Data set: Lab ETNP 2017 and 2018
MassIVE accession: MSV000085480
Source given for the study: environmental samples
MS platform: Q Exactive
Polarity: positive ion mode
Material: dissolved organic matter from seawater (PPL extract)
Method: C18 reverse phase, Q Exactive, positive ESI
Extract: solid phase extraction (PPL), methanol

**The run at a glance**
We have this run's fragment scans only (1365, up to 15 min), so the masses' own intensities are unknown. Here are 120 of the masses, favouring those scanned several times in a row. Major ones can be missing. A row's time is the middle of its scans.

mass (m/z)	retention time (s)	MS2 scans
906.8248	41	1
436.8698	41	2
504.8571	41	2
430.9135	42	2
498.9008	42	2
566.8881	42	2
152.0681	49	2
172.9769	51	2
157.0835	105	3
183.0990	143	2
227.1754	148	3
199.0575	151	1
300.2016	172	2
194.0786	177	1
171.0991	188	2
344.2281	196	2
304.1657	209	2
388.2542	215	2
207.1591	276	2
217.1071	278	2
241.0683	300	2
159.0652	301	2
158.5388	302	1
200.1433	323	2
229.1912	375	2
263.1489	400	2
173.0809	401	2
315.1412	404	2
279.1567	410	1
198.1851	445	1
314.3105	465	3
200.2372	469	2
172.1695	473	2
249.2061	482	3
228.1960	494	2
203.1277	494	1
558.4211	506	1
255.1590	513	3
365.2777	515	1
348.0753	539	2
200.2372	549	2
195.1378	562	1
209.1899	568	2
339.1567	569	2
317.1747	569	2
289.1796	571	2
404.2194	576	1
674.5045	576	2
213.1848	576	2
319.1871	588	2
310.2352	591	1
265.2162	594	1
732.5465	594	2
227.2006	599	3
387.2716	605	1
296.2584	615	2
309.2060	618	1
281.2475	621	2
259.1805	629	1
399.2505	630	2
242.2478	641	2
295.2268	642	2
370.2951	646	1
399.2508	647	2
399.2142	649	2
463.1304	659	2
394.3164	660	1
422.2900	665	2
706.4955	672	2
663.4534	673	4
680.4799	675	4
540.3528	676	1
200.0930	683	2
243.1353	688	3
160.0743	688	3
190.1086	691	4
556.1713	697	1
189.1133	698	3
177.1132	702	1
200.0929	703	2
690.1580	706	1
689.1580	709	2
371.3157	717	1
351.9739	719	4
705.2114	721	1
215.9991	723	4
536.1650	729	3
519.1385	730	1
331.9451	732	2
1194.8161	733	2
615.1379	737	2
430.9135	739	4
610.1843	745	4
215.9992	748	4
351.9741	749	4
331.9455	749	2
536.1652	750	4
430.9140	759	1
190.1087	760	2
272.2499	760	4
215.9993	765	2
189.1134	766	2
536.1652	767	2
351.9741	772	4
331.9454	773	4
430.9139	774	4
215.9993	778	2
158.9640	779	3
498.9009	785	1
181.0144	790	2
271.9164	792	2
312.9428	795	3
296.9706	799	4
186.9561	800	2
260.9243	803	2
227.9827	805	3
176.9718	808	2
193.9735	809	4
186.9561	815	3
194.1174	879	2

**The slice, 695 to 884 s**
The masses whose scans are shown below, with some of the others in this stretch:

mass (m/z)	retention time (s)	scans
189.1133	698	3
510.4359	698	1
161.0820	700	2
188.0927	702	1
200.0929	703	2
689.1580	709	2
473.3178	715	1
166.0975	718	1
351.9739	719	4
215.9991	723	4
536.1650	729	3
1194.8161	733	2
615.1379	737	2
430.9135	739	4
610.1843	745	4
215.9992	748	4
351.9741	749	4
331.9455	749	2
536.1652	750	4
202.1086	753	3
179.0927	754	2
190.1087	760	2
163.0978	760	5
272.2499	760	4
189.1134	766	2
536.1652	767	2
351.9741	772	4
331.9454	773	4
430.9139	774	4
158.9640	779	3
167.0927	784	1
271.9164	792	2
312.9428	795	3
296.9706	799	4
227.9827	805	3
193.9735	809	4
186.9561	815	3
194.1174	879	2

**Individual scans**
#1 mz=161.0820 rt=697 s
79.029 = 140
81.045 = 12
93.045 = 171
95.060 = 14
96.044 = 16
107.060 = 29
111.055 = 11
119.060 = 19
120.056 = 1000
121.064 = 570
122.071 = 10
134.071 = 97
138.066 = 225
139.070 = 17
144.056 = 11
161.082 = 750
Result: Composition C8H9N4+; not identified further.
Peak assignments:
- 79.029 = C4H3N2+ (C4H6N2 lost)
- 93.045 = C5H5N2+ (C3H4N2 lost)
- 120.056 = C6H6N3+ (C2H3N lost)
- 121.064 = C6H7N3+•
- 134.071 = C7H8N3+ (HCN lost)
- 161.082 = C8H9N4+ precursor

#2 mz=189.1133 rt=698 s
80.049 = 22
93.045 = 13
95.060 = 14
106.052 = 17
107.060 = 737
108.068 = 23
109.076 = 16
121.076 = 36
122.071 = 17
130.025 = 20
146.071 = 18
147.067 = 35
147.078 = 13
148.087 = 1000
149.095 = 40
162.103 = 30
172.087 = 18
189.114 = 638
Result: Composition C10H13N4+; not identified further.
Peak assignments:
- 107.060 = C6H7N2+ (C4H6N2 lost)
- 148.087 = C8H10N3+ (C2H3N lost)
- 189.114 = C10H13N4+ precursor

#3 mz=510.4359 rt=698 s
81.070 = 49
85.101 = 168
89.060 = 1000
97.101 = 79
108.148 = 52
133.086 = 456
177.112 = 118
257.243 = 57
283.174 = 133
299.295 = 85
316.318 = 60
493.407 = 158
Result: Likely formula C27H56O7 ([M+NH4]+, ion C27H60NO7+). Class: Organooxygen compounds.
Structure candidates for C27H56O7 [M+NH4]+, most likely first:
- CCCCCCCCCCCCCCCOCCOCCOCCOCCOCCOCCO (0.50)
- none of these (0.50)
Peak assignments:
- 81.070 = C6H9+
- 85.101 = C6H13+
- 97.101 = C7H13+

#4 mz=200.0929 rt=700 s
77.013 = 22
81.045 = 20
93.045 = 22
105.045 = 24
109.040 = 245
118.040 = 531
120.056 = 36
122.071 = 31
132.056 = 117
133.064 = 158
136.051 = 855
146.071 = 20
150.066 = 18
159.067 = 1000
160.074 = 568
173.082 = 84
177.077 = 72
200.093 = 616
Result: Composition C10H10N5+; not identified further.
Peak assignments:
- 118.040 = C6H4N3+ (C4H6N2 lost)
- 132.056 = C7H6N3+ (C3H4N2 lost)
- 133.064 = C7H7N3+•
- 159.067 = C8H7N4+ (C2H3N lost)
- 160.074 = C8H8N4+•
- 173.082 = C9H9N4+ (HCN lost)
- 200.093 = C10H10N5+ precursor

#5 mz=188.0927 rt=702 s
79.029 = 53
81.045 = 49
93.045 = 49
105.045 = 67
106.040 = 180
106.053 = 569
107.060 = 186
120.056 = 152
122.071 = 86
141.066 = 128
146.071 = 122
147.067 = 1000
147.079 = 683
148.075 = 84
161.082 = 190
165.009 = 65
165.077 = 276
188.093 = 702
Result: Composition C9H10N5+; not identified further.
Peak assignments:
- 79.029 = C4H3N2+ (C5H7N3 lost)
- 81.045 = C4H5N2+ (C5H5N3 lost)
- 93.045 = C5H5N2+ (C4H5N3 lost)
- 105.045 = C6H5N2+ (C3H5N3 lost)
- 106.040 = C5H4N3+ (C4H6N2 lost)
- 106.053 = C6H6N2+•
- 107.060 = C6H7N2+ (C3H3N3 lost)
- 120.056 = C6H6N3+ (C3H4N2 lost)
- 122.071 = C6H8N3+ (C3H2N2 lost)
- 146.071 = C8H8N3+ (CH2N2 lost)
- 147.067 = C7H7N4+ (C2H3N lost)
- 147.079 = C8H9N3+•
- 161.082 = C8H9N4+ (HCN lost)
- 188.093 = C9H10N5+ precursor

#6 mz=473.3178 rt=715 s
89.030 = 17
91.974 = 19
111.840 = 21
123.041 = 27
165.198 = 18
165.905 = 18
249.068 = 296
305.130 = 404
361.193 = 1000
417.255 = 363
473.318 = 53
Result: Likely formula C29H45O3P ([M+H]+, ion C29H46O3P+). Class: Benzene and substituted derivatives.
Structure candidates for C29H45O3P [M+H]+, most likely first:
- CC(C)(C)c1ccc(OP(C)(=O)Oc2ccc(C(C)(C)C)cc2C(C)(C)C)c(C(C)(C)C)c1 (0.25)
- bis(2,4-ditert-butylphenyl) methyl phosphite, COP(Oc1ccc(C(C)(C)C)cc1C(C)(C)C)Oc1ccc(C(C)(C)C)cc1C(C)(C)C (0.14)
- Cc1cc(C(C)(C)C)c(OP(O)Oc2ccc(C(C)(C)C)cc2C(C)(C)C)c(C(C)(C)C)c1 (0.11)
- none of these (0.50)
Peak assignments:
- 249.068 = C13H14O3P+
- 305.130 = C17H22O3P+ (C12H24 lost)
- 361.193 = C21H30O3P+ (C8H16 lost)
- 417.255 = C25H38O3P+ (C4H8 lost)
- 473.318 = C29H46O3P+ precursor

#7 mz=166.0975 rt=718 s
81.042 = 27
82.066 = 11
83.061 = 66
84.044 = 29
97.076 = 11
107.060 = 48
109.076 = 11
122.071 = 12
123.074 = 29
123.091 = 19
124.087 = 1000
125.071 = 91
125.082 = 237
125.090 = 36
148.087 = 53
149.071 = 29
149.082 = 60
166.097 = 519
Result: Likely formula C8H11N3O ([M+H]+, ion C8H12N3O+).
Structure candidates for C8H11N3O [M+H]+, most likely first:
- N-(2,5-dimethylpyrimidin-4-yl)acetamide, CC(=O)Nc1nc(C)ncc1C (in silico) (0.09)
- CC(=O)Nc1cnc(C)nc1C (in silico) (0.04)
- CC(=O)Nc1nc(C)cnc1C (in silico) (0.04)
- none of these (0.83)
Peak assignments:
- 83.061 = C4H7N2+ (C4H5NO lost)
- 107.060 = C6H7N2+ (C2H5NO lost)
- 124.087 = C6H10N3+ (C2H2O lost)
- 125.071 = C6H9N2O+ (C2H3N lost)
- 148.087 = C8H10N3+ (H2O lost)
- 166.097 = C8H12N3O+ precursor

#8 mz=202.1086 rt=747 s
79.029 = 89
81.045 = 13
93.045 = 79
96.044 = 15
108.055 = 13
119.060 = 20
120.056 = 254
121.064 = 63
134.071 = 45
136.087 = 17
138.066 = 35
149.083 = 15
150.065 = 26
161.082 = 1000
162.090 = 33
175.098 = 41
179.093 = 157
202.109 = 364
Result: Composition C10H12N5+; not identified further.
Peak assignments:
- 79.029 = C4H3N2+ (C6H9N3 lost)
- 93.045 = C5H5N2+ (C5H7N3 lost)
- 120.056 = C6H6N3+ (C4H6N2 lost)
- 134.071 = C7H8N3+ (C3H4N2 lost)
- 161.082 = C8H9N4+ (C2H3N lost)
- 175.098 = C9H11N4+ (HCN lost)
- 202.109 = C10H12N5+ precursor

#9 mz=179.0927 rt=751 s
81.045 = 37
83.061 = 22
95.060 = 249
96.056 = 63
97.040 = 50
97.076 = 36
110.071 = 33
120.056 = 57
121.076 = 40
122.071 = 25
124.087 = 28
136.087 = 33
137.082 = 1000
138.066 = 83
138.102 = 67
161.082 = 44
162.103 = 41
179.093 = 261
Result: Composition C8H11N4O+; not identified further.
Peak assignments:
- 95.060 = C5H7N2+ (C3H4N2O lost)
- 96.056 = C4H6N3+ (C4H5NO lost)
- 97.040 = C4H5N2O+ (C4H6N2 lost)
- 120.056 = C6H6N3+ (C2H5NO lost)
- 137.082 = C6H9N4+ (C2H2O lost)
- 138.066 = C6H8N3O+ (C2H3N lost)
- 161.082 = C8H9N4+ (H2O lost)
- 179.093 = C8H11N4O+ precursor

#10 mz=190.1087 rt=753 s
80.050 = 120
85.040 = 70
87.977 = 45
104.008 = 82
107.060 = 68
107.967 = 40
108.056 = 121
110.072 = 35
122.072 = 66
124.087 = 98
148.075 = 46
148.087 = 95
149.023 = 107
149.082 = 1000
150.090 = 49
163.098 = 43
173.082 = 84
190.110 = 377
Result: Composition C9H12N5+; not identified further.
Peak assignments:
- 80.050 = C5H6N+ (C4H6N4 lost)
- 107.060 = C6H7N2+ (C3H5N3 lost)
- 108.056 = C5H6N3+ (C4H6N2 lost)
- 122.072 = C6H8N3+ (C3H4N2 lost)
- 124.087 = C6H10N3+ (C3H2N2 lost)
- 148.087 = C8H10N3+ (CH2N2 lost)
- 149.082 = C7H9N4+ (C2H3N lost)
- 163.098 = C8H11N4+ (HCN lost)
- 173.082 = C9H9N4+ (NH3 lost)
- 190.110 = C9H12N5+ precursor

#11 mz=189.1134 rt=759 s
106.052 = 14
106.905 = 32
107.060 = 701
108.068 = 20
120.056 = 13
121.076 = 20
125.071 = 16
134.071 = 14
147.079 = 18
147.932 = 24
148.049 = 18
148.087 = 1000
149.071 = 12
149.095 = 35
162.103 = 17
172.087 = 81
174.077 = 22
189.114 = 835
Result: Composition C10H13N4+; not identified further.
Peak assignments:
- 107.060 = C6H7N2+ (C4H6N2 lost)
- 148.087 = C8H10N3+ (C2H3N lost)
- 172.087 = C10H10N3+ (NH3 lost)
- 189.114 = C10H13N4+ precursor

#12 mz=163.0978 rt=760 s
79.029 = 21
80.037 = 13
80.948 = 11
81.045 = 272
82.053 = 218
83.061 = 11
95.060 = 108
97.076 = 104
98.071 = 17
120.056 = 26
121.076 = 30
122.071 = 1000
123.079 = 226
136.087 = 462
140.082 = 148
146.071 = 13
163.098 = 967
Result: Composition C8H11N4+; not identified further.
Peak assignments:
- 81.045 = C4H5N2+ (C4H6N2 lost)
- 95.060 = C5H7N2+ (C3H4N2 lost)
- 97.076 = C5H9N2+ (C3H2N2 lost)
- 122.071 = C6H8N3+ (C2H3N lost)
- 123.079 = C6H9N3+•
- 136.087 = C7H10N3+ (HCN lost)
- 163.098 = C8H11N4+ precursor

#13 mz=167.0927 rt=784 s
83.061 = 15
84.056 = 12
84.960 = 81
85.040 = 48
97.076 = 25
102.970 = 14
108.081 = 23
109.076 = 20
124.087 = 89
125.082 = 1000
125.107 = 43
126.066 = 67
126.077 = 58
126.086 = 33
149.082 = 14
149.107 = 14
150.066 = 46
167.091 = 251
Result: Composition C7H11N4O+; not identified further. Class: Organonitrogen compounds.
Peak assignments:
- 85.040 = C3H5N2O+ (C4H6N2 lost)
- 124.087 = C6H10N3+ (HNCO lost)
- 125.082 = C5H9N4+ (C2H2O lost)
- 126.066 = C5H8N3O+ (C2H3N lost)
- 150.066 = C7H8N3O+ (NH3 lost)
- 167.091 = C7H11N4O+ precursor

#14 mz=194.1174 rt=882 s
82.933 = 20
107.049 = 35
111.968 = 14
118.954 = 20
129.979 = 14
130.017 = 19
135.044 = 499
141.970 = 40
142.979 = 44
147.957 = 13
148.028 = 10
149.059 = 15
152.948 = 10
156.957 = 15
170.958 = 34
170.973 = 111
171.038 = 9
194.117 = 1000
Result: Composition C11H16NO2+; not identified further.
Structure candidates for C11H16NO2 [M]+, most likely first:
- (4-carboxyphenyl)methyl-trimethylazanium, C[N+](C)(C)Cc1ccc(C(=O)O)cc1 (0.29)
- none of these (0.71)
Peak assignments:
- 107.049 = C7H7O+ (C4H9NO lost)
- 135.044 = C8H7O2+ (C3H9N lost)
- 194.117 = C11H16NO2+ precursor

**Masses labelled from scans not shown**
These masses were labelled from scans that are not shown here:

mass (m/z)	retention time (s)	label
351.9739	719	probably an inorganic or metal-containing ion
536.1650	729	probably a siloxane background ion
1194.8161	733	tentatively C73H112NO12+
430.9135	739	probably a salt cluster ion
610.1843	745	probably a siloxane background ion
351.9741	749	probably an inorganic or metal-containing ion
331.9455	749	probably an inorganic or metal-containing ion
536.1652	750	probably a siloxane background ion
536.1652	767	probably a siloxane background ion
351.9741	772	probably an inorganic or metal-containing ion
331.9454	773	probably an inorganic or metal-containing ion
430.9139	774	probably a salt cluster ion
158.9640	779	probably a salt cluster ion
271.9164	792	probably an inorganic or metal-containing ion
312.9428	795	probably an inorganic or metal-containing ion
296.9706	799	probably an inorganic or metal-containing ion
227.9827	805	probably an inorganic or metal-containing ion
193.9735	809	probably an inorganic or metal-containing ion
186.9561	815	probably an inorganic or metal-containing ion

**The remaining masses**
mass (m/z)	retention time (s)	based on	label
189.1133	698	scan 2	C10H13N4+
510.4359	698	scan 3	probably C27H56O7 [M+NH4]+
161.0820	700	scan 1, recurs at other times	C8H9N4+ (perhaps background, or a peak's tail)
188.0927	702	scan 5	C9H10N5+
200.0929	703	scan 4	C10H10N5+
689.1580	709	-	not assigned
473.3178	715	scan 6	probably C29H45O3P [M+H]+
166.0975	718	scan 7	probably C8H11N3O [M+H]+
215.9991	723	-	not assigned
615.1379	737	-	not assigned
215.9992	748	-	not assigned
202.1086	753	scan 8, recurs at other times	C10H12N5+ (perhaps background, or a peak's tail)
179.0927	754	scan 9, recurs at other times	C8H11N4O+ (perhaps background, or a peak's tail)
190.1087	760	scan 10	C9H12N5+
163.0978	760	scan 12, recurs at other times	C8H11N4+ (perhaps background, or a peak's tail)
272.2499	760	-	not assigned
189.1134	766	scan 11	C10H13N4+
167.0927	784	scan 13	C7H11N4O+
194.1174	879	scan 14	C11H16NO2+